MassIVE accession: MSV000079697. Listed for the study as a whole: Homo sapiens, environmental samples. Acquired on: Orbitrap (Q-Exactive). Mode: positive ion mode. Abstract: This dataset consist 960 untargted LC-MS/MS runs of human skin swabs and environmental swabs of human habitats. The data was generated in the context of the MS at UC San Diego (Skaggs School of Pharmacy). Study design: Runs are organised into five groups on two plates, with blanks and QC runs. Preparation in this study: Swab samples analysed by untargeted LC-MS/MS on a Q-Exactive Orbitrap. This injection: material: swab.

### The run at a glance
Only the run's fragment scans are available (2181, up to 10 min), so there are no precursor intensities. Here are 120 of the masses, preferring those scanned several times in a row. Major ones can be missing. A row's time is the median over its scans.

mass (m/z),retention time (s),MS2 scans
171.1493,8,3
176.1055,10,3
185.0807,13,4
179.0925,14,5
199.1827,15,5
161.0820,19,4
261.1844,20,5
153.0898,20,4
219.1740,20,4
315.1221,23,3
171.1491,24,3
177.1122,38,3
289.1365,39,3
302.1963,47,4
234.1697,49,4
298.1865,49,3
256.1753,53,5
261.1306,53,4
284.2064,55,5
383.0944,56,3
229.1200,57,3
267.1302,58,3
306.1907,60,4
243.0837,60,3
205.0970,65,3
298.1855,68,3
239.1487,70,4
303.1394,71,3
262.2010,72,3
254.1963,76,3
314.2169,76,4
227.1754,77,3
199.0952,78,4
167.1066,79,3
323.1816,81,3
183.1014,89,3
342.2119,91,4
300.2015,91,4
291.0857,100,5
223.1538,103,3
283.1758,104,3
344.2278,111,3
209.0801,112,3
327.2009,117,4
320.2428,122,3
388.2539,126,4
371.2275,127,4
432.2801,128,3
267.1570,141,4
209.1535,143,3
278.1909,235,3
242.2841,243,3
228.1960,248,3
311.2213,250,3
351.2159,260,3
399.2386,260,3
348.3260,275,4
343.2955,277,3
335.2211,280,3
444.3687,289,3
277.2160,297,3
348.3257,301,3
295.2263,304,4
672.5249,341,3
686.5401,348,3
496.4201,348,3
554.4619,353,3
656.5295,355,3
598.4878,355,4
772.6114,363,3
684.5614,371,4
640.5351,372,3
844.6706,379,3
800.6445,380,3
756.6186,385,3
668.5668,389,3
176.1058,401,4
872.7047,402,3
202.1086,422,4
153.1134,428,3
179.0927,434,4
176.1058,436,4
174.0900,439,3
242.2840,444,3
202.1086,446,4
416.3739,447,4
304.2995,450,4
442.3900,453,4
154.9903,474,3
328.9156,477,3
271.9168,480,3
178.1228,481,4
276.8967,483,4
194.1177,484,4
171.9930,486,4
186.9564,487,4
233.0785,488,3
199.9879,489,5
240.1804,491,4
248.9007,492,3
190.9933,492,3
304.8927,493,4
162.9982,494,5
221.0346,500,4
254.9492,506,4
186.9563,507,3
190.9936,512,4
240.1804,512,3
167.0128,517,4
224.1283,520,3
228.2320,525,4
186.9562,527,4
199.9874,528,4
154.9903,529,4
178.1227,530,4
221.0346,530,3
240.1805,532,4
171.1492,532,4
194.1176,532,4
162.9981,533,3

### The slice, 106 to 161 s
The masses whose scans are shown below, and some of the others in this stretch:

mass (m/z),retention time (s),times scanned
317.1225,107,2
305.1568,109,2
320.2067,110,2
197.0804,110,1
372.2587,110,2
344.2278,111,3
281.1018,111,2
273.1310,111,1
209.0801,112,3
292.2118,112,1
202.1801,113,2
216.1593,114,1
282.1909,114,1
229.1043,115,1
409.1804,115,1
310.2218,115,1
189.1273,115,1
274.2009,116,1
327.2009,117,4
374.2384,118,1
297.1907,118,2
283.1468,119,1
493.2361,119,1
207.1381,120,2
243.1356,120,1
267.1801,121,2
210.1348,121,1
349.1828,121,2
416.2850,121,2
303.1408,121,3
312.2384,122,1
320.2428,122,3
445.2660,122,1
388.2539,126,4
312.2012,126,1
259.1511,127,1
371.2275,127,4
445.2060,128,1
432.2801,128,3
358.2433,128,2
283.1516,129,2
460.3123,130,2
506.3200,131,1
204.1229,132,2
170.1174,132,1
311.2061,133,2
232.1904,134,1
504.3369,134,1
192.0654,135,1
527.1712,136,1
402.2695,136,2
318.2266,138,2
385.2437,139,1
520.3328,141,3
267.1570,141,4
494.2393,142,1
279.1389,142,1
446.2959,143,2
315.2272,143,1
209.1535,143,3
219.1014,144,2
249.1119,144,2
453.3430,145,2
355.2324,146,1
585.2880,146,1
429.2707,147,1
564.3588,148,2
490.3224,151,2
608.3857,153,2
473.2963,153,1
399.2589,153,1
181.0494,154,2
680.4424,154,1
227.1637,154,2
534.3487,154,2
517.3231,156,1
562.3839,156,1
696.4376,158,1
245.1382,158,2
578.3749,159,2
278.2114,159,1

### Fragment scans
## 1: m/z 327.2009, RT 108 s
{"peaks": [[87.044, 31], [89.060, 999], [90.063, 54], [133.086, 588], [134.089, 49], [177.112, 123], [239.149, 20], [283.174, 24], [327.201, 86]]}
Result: Composition C14H31O8+; not identified further. Class: Organooxygen compounds.
Peak assignments:
89.060 C4H9O2+
177.112 C8H17O4+
327.201 C14H31O8+ precursor

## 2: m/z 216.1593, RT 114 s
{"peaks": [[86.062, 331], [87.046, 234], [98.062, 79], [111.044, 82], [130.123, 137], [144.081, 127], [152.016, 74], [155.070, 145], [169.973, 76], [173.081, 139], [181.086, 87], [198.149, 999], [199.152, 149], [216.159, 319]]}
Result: Ion C11H22NO3+, likely [M+H]+ of C11H21NO3; structure open. This scan alone may not settle the call.
Peak assignments:
111.044 C6H7O2+
130.123 C7H16NO+ (C4H6O2 lost)
198.149 C11H20NO2+ (H2O lost)
216.159 C11H22NO3+ precursor

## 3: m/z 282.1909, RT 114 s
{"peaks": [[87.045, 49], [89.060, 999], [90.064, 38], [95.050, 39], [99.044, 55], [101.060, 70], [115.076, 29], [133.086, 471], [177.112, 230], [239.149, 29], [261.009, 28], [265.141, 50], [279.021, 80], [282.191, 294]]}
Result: Likely 18-Crown-6, C1COCCOCCOCCOCCOCCO1 (C12H24O6, [M+NH4]+). Class: Organooxygen compounds.
Possible structures for C12H24O6 [M+NH4]+ (probability):
18-Crown-6, C1COCCOCCOCCOCCOCCO1 (0.77)
other (0.23)
Peak assignments:
87.045 C4H7O2+
89.060 C4H9O2+
99.044 C5H7O2+
101.060 C5H9O2+
177.112 C8H17O4+
282.191 C12H28NO6+ precursor

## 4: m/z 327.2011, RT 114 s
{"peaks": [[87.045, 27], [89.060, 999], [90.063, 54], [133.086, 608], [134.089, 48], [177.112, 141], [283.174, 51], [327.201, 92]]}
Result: Composition C14H31O8+; not identified further. Class: Organooxygen compounds.
Peak assignments:
89.060 C4H9O2+
177.112 C8H17O4+
283.174 C12H27O7+ (C2H4O lost)
327.201 C14H31O8+ precursor

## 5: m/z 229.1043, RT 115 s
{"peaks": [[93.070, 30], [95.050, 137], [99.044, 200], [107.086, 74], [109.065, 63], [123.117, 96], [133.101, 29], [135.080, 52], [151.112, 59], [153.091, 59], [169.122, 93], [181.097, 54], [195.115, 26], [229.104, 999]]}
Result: Tentative composition C9H18NaO5+. This spectrum alone may not be enough to confirm it.
Peak assignments:
93.070 C7H9+
95.050 C6H7O+
99.044 C5H7O2+
107.086 C8H11+
109.065 C7H9O+
135.080 C9H11O+
153.091 C9H13O2+
229.104 C9H18NaO5+ precursor

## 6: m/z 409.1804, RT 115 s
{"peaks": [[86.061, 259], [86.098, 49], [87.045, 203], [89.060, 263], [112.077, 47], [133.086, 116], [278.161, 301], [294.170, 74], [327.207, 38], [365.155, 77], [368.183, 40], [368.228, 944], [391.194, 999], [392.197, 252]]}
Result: By mass alone: 89.060 C4H9O2+, 87.045 C4H7O2+, 86.061 C4H8NO+.

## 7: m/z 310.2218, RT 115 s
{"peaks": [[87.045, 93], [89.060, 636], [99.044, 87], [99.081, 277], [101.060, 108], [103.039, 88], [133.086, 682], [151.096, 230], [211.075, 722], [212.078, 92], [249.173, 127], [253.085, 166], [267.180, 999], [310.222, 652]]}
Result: Tentative composition C14H32NO6+.
Peak assignments:
87.045 C4H7O2+
89.060 C4H9O2+
99.044 C5H7O2+
99.081 C6H11O+
101.060 C5H9O2+
103.039 C4H7O3+
151.096 C6H15O4+
267.180 C12H27O6+ (C2H5N lost)
310.222 C14H32NO6+ precursor

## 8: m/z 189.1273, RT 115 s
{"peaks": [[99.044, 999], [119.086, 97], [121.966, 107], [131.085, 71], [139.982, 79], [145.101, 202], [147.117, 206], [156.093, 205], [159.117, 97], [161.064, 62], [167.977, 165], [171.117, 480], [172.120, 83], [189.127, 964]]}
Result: Tentative composition C13H17O+.

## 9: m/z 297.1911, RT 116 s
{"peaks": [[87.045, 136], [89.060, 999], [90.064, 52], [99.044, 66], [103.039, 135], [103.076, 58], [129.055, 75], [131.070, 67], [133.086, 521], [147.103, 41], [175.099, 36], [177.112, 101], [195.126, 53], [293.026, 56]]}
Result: Composition C13H29O7+; not identified further. Class: Organooxygen compounds.
Peak assignments:
87.045 C4H7O2+
89.060 C4H9O2+
99.044 C5H7O2+
103.039 C4H7O3+
103.076 C5H11O2+
129.055 C6H9O3+
131.070 C6H11O3+
177.112 C8H17O4+

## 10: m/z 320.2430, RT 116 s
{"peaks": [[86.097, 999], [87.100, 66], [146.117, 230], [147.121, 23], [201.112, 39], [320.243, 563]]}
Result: By mass alone: 86.097 C5H12N+. Tentative formulas, best first: C16H34NO5+, score 0.68.

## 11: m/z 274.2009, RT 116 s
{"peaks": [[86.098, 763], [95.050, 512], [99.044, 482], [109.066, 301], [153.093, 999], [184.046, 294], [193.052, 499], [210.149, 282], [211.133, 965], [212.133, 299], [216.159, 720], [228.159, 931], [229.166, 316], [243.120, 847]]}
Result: Neutral losses: C2H6O to 228.159. By mass alone: 99.044 C5H7O2+.

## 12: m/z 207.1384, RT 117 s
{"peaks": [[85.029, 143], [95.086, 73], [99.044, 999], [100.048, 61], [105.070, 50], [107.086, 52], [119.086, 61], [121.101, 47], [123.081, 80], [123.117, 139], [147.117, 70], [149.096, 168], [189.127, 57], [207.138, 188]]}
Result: Composition C13H19O2+; not identified further.
Peak assignments:
85.029 C4H5O2+
95.086 C7H11+
99.044 C5H7O2+
105.070 C8H9+
107.086 C8H11+
119.086 C9H11+ (C4H8O2 lost)
121.101 C9H13+ (C4H6O2 lost)
123.081 C8H11O+ (C5H8O lost)
123.117 C9H15+ (C4H4O2 lost)
147.117 C11H15+ (C2H4O2 lost)
149.096 C10H13O+ (C3H6O lost)
189.127 C13H17O+ (H2O lost)
207.138 C13H19O2+ precursor

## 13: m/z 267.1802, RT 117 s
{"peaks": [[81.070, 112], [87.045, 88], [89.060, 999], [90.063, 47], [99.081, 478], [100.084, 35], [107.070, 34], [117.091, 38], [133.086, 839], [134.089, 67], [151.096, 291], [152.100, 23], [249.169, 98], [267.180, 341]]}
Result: Composition C12H27O6+; not identified further.
Peak assignments:
81.070 C6H9+
87.045 C4H7O2+
89.060 C4H9O2+
99.081 C6H11O+
151.096 C6H15O4+
249.169 C12H25O5+ (H2O lost)
267.180 C12H27O6+ precursor

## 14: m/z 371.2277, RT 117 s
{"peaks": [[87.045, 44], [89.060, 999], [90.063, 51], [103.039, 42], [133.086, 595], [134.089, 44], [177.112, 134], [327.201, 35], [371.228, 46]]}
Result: Composition C16H35O9+; not identified further. Class: Organooxygen compounds.
Peak assignments:
87.045 C4H7O2+
89.060 C4H9O2+
103.039 C4H7O3+
177.112 C8H17O4+
371.228 C16H35O9+ precursor

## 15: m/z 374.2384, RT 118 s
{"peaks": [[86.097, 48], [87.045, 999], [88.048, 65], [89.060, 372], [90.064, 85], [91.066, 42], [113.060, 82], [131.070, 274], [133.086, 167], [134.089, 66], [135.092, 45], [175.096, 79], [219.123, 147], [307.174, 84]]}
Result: By mass alone: 113.060 C6H9O2+, 89.060 C4H9O2+, 87.045 C4H7O2+.

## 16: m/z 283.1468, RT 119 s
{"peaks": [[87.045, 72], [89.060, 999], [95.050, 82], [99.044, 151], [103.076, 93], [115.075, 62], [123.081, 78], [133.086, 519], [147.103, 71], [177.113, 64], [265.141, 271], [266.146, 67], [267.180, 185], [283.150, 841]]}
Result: By mass alone: 123.081 C8H11O+, 103.076 C5H11O2+, 99.044 C5H7O2+, 95.050 C6H7O+, 89.060 C4H9O2+, 87.045 C4H7O2+.

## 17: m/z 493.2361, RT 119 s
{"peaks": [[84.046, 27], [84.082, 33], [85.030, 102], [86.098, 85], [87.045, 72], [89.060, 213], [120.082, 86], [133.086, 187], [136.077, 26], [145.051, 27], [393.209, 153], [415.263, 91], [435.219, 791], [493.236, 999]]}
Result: By mass alone: 89.060 C4H9O2+, 87.045 C4H7O2+.

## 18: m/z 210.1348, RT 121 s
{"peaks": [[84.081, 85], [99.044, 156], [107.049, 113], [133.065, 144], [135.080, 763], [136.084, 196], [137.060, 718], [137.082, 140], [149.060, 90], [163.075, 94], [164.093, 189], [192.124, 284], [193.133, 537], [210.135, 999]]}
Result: Composition C9H16N5O+; not identified further.

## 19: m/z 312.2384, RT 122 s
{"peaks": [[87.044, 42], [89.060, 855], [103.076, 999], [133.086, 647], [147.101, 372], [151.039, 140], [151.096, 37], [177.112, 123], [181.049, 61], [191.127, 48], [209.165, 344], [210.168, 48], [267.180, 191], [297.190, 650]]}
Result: Ion C14H34NO6+, likely [M+NH4]+ of C14H30O6; structure open.
Peak assignments:
87.044 C4H7O2+
89.060 C4H9O2+
103.076 C5H11O2+
147.101 C7H15O3+
267.180 C12H27O6+ (C2H7N lost)

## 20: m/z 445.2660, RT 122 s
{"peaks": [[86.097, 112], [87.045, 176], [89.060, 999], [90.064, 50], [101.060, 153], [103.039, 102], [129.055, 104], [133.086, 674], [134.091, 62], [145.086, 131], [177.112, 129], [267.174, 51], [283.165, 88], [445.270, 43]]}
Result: By mass alone: 103.039 C4H7O3+, 101.060 C5H9O2+, 89.060 C4H9O2+, 87.045 C4H7O2+, 86.097 C5H12N+. Tentative formulas, best first: C20H37N4O7+, score 0.08.

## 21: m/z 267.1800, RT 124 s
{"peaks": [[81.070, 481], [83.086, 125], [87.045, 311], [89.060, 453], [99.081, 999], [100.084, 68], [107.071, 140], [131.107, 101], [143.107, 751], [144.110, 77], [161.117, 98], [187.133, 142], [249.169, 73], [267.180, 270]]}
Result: Composition C12H27O6+; not identified further. Class: Organooxygen compounds.
Peak assignments:
81.070 C6H9+
83.086 C6H11+
87.045 C4H7O2+
89.060 C4H9O2+
99.081 C6H11O+
107.071 C4H11O3+
131.107 C7H15O2+
143.107 C8H15O2+
161.117 C8H17O3+
187.133 C10H19O3+
249.169 C12H25O5+ (H2O lost)
267.180 C12H27O6+ precursor

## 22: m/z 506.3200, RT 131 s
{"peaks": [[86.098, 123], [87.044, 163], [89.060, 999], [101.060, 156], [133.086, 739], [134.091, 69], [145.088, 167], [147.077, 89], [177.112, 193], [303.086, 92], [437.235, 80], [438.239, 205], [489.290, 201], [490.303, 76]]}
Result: Ion C21H48NO12+, likely [M+NH4]+ of C21H44O12; structure open.
Possible structures for C21H44O12 [M+NH4]+ (probability):
OCCOCCOCCOCCOCCOCC(O)COCCOCCOCCOCCO (in silico) (0.06)
OCCOCCOCCOCCOCCOCCOCC(O)COCCOCCOCCO (in silico) (0.06)
other (0.88)
Peak assignments:
87.044 C4H7O2+
89.060 C4H9O2+
101.060 C5H9O2+
177.112 C8H17O4+
489.290 C21H45O12+ (NH3 lost)

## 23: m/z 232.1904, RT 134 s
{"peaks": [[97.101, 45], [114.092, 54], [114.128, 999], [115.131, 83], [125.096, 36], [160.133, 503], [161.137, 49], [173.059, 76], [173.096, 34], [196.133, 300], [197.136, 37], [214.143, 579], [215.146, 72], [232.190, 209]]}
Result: Ion C12H26NO3+, likely [M+H]+ of C12H25NO3; structure open. Class: Carboxylic acids and derivatives.
Peak assignments:
97.101 C7H13+
114.092 C6H12NO+
114.128 C7H16N+
160.133 C8H18NO2+ (C4H8O lost)
232.190 C12H26NO3+ precursor

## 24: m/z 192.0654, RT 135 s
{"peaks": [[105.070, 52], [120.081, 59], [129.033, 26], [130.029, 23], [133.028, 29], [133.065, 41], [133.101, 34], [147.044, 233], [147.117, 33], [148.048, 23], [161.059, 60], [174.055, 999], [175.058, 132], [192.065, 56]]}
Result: Ion C10H10NO3+, likely [M+H]+ of C10H9NO3; structure open.
Possible structures for C10H9NO3 [M+H]+ (probability):
2-(2-hydroxyethyl)isoindole-1,3-dione, O=C1c2ccccc2C(=O)N1CCO (0.28)
3-(2-hydroxyethylimino)-2-benzofuran-1-one, O=C1OC(=NCCO)c2ccccc21 (0.21)
other (0.51)
Peak assignments:
105.070 C8H9+ (C2HNO3 lost)
120.081 C8H10N+ (C2O3 lost)
133.065 C9H9O+ (CHNO2 lost)
147.044 C9H7O2+ (CH3NO lost)
174.055 C10H8NO2+ (H2O lost)
192.065 C10H10NO3+ precursor

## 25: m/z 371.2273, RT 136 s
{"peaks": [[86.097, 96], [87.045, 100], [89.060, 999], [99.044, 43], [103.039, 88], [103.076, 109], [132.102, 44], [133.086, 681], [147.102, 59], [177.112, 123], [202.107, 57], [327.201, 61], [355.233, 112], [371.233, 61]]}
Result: Likely Octaethylene glycol, OCCOCCOCCOCCOCCOCCOCCOCCO (C16H34O9, [M+H]+). Class: Organooxygen compounds.
Possible structures for C16H34O9 [M+H]+ (probability):
Octaethylene glycol, OCCOCCOCCOCCOCCOCCOCCOCCO (0.72)
other (0.28)
Peak assignments:
87.045 C4H7O2+
89.060 C4H9O2+ (*CCOCCO)
99.044 C5H7O2+
103.039 C4H7O3+
103.076 C5H11O2+
147.102 C7H15O3+
177.112 C8H17O4+ (*CCOCCOCCOCCO)
327.201 C14H31O8+ (C2H4O lost)

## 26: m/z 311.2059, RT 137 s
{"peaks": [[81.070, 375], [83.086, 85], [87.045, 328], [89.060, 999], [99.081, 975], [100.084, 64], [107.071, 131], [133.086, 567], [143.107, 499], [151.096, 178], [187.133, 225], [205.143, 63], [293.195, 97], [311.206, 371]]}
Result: Ion C14H31O7+, likely [M+H]+ of C14H30O7; structure open.
Peak assignments:
81.070 C6H9+
83.086 C6H11+
87.045 C4H7O2+
89.060 C4H9O2+
99.081 C6H11O+
107.071 C4H11O3+
143.107 C8H15O2+
151.096 C6H15O4+
205.143 C10H21O4+
293.195 C14H29O6+ (H2O lost)
311.206 C14H31O7+ precursor

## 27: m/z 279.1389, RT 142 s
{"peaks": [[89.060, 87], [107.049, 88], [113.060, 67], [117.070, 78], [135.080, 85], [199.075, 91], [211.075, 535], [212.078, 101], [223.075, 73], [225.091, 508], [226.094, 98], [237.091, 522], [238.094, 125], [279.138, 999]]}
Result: Ion C19H19O2+, likely [M+H]+ of C19H18O2; structure open.
Peak assignments:
107.049 C7H7O+
113.060 C6H9O2+
117.070 C9H9+
135.080 C9H11O+
199.075 C13H11O2+ (C6H8 lost)
211.075 C14H11O2+ (C5H8 lost)
223.075 C15H11O2+ (C4H8 lost)
225.091 C15H13O2+ (C4H6 lost)
237.091 C16H13O2+ (C3H6 lost)
279.138 C19H19O2+ precursor

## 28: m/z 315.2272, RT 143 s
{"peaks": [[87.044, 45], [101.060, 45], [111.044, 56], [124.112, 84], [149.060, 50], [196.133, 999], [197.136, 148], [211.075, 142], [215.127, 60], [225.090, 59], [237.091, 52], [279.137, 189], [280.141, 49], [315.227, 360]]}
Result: By mass alone: 124.112 C8H14N+. Tentative formulas, best first: C16H31N2O4+, score 0.10.

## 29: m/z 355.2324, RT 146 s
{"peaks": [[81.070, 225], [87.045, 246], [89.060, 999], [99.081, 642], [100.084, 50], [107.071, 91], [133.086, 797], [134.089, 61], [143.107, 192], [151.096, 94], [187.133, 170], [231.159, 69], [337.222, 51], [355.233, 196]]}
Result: Ion C16H35O8+, likely [M+H]+ of C16H34O8; structure open. Class: Organooxygen compounds.
Possible structures for C16H34O8 [M+H]+ (probability):
CCC(CO)(COCCOCCO)COCCOCCOCCO (in silico) (0.15)
other (0.85)
Peak assignments:
81.070 C6H9+
87.045 C4H7O2+
89.060 C4H9O2+
99.081 C6H11O+
107.071 C4H11O3+
143.107 C8H15O2+
151.096 C6H15O4+
187.133 C10H19O3+
337.222 C16H33O7+ (H2O lost)
355.233 C16H35O8+ precursor

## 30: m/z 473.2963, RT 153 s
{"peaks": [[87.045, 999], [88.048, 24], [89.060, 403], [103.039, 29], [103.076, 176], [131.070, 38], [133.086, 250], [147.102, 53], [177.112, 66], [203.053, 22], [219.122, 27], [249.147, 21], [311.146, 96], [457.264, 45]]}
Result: Tentatively COCCOCCOCCOCCOCCOCCOCCOCCOCCOCCO (C21H44O11, [M+H]+).
Possible structures for C21H44O11 [M+H]+ (probability):
COCCOCCOCCOCCOCCOCCOCCOCCOCCOCCO (0.64)
other (0.36)
Peak assignments:
87.045 C4H7O2+
89.060 C4H9O2+
103.076 C5H11O2+
147.102 C7H15O3+
177.112 C8H17O4+
457.264 C20H41O11+ (CH4 lost)

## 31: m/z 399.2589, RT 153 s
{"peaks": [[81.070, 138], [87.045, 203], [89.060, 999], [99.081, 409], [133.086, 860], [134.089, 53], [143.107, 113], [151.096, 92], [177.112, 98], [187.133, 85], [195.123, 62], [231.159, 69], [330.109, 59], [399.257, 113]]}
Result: Ion C18H39O9+, likely [M+H]+ of C18H38O9; structure open. Class: Organooxygen compounds.
Possible structures for C18H38O9 [M+H]+ (probability):
CCC(CO)(COCCOCCOCCO)COCCOCCOCCO (in silico) (0.08)
CCC(COCCOCCO)(COCCOCCO)COCCOCCO (0.05)
other (0.87)
Peak assignments:
81.070 C6H9+
87.045 C4H7O2+
89.060 C4H9O2+
99.081 C6H11O+
143.107 C8H15O2+
151.096 C6H15O4+
177.112 C8H17O4+
187.133 C10H19O3+
195.123 C8H19O5+
399.257 C18H39O9+ precursor

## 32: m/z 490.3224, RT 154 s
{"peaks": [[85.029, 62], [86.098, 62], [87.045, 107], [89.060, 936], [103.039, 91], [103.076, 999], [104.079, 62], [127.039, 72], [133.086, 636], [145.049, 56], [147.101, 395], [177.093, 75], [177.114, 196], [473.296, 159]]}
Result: Elutes with scan 30, and together they fit one molecule, C21H44O11, as [M+H]+ there and [M+NH4]+ here. That would make the ion C21H48NO11+.
Peak assignments:
85.029 C4H5O2+
87.045 C4H7O2+
89.060 C4H9O2+
103.039 C4H7O3+
103.076 C5H11O2+
127.039 C6H7O3+
145.049 C6H9O4+
147.101 C7H15O3+
177.114 C11H15NO+•
473.296 C21H45O11+ (NH3 lost)

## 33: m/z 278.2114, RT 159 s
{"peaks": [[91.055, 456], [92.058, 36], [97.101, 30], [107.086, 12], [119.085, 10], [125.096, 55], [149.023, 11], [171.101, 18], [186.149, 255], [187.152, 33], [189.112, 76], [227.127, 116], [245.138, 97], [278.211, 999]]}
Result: Ion C17H28NO2+, likely [M]+ of C17H28NO2; structure open.
Possible structures for C17H28NO2 [M]+ (probability):
C[N+](C)(CCCCCCCC(=O)O)Cc1ccccc1 (in silico) (0.20)
other (0.80)
Peak assignments:
91.055 C7H7+
97.101 C7H13+
125.096 C8H13O+
186.149 C10H20NO2+ (C7H8 lost)
278.211 C17H28NO2+ precursor

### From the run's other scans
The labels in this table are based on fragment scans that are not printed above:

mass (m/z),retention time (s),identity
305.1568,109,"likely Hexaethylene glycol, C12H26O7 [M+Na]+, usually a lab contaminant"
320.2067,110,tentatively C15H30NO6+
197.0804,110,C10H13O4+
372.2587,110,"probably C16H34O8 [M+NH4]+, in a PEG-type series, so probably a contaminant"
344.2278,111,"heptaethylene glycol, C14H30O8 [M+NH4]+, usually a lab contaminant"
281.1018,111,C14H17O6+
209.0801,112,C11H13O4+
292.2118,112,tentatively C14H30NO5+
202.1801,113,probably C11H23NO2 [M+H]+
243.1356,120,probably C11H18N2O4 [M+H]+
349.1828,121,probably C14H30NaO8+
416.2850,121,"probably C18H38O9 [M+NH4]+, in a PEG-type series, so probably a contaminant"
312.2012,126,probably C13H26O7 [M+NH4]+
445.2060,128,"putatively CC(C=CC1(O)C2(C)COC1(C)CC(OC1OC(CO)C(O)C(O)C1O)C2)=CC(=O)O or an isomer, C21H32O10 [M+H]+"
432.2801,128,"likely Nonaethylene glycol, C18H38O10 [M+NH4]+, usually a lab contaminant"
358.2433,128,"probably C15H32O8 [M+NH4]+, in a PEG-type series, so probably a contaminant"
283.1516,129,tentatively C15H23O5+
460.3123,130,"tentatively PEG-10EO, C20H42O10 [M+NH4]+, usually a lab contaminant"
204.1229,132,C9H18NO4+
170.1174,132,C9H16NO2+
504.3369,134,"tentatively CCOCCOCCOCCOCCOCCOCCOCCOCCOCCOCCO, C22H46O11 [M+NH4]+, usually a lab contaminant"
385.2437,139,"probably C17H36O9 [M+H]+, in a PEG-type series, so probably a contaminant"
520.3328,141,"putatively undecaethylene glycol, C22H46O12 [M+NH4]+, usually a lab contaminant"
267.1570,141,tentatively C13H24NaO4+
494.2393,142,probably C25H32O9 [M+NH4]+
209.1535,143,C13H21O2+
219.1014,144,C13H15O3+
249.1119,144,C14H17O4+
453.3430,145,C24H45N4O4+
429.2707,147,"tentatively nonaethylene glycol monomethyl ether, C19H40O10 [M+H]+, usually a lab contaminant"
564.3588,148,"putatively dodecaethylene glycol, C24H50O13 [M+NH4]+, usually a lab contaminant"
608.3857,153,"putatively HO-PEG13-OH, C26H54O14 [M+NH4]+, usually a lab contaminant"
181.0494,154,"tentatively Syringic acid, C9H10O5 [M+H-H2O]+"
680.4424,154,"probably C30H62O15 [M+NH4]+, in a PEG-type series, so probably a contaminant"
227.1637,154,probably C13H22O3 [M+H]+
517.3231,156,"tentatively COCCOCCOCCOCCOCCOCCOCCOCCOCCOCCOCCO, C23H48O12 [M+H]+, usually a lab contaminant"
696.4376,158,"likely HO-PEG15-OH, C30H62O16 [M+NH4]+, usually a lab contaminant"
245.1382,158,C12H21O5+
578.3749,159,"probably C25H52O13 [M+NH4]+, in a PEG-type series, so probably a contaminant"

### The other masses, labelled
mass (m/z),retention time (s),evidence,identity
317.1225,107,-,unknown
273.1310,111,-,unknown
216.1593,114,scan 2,probably C11H21NO3 [M+H]+
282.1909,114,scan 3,"likely 18-Crown-6, C12H24O6 [M+NH4]+, usually a lab contaminant"
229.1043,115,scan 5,tentatively C9H18NaO5+
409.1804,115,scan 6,unknown
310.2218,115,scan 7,tentatively C14H32NO6+
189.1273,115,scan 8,tentatively C13H17O+
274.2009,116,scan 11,unknown
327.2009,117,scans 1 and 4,"C14H31O8+, in a PEG-type series, so probably a contaminant"
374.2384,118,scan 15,unknown
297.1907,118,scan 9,C13H29O7+
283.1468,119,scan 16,unknown
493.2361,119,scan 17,unknown
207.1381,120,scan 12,C13H19O2+
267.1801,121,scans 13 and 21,"C12H27O6+, in a PEG-type series, so probably a contaminant"
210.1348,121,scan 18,probably C9H16N5O+
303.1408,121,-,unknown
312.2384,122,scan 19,probably C14H30O6 [M+NH4]+
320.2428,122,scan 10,unknown
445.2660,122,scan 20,unknown
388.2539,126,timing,"probably [M+NH4]+ of the molecule that gives 371.2275 (likely Octaethylene glycol), usually a lab contaminant"
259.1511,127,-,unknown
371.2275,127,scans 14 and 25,"likely Octaethylene glycol, C16H34O9 [M+H]+, usually a lab contaminant"
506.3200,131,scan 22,probably C21H44O12 [M+NH4]+
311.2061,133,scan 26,"probably C14H30O7 [M+H]+, in a PEG-type series, so probably a contaminant"
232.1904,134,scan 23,probably C12H25NO3 [M+H]+
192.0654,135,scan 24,probably C10H9NO3 [M+H]+
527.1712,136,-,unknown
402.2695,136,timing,"probably [M+NH4]+ of the molecule that gives 385.2437 (C17H36O9), in a PEG-type series, so probably a contaminant"
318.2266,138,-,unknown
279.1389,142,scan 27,probably C19H18O2 [M+H]+
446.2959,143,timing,"probably [M+NH4]+ of the molecule that gives 429.2707 (tentatively nonaethylene glycol monomethyl ether), usually a lab contaminant"
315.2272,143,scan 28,unknown
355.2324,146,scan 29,"probably C16H34O8 [M+H]+, in a PEG-type series, so probably a contaminant"
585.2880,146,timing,"probably [M+K]+ of the molecule that gives 564.3588 (putatively dodecaethylene glycol), usually a lab contaminant"
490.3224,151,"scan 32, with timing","probably [M+NH4]+ of the molecule that gives 473.2963 (tentatively COCCOCCOCCOCCOCCOCCOCCOCCOCCOCCO), usually a lab contaminant"
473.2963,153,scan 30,"tentatively COCCOCCOCCOCCOCCOCCOCCOCCOCCOCCO, C21H44O11 [M+H]+, usually a lab contaminant"
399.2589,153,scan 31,"probably C18H38O9 [M+H]+, in a PEG-type series, so probably a contaminant"
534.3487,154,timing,"probably [M+NH4]+ of the molecule that gives 517.3231 (tentatively COCCOCCOCCOCCOCCOCCOCCOCCOCCOCCOCCO), usually a lab contaminant"
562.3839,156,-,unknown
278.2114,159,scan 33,probably C17H28NO2 [M]+

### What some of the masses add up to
- At 127 s, 2 masses probably come from one molecule, likely Octaethylene glycol (C16H34O9), usually a lab contaminant: 371.2275 [M+H]+ and 388.2539 [M+NH4]+.
- At 139 s, 2 masses probably come from one molecule, C17H36O9, in a PEG-type series, so probably a contaminant: 385.2437 [M+H]+ and 402.2695 [M+NH4]+.
- At 147 s, 2 masses probably come from one molecule, tentatively nonaethylene glycol monomethyl ether (C19H40O10), usually a lab contaminant: 429.2707 [M+H]+ and 446.2959 [M+NH4]+.
- At 148 s, 2 masses probably come from one molecule, putatively dodecaethylene glycol (C24H50O13), usually a lab contaminant: 564.3588 [M+NH4]+ and 585.2880 [M+K]+.
- At 153 s, 2 masses probably come from one molecule, tentatively COCCOCCOCCOCCOCCOCCOCCOCCOCCOCCO (C21H44O11), usually a lab contaminant: 473.2963 [M+H]+ and 490.3224 [M+NH4]+.
- At 156 s, 2 masses probably come from one molecule, tentatively COCCOCCOCCOCCOCCOCCOCCOCCOCCOCCOCCO (C23H48O12), usually a lab contaminant: 517.3231 [M+H]+ and 534.3487 [M+NH4]+.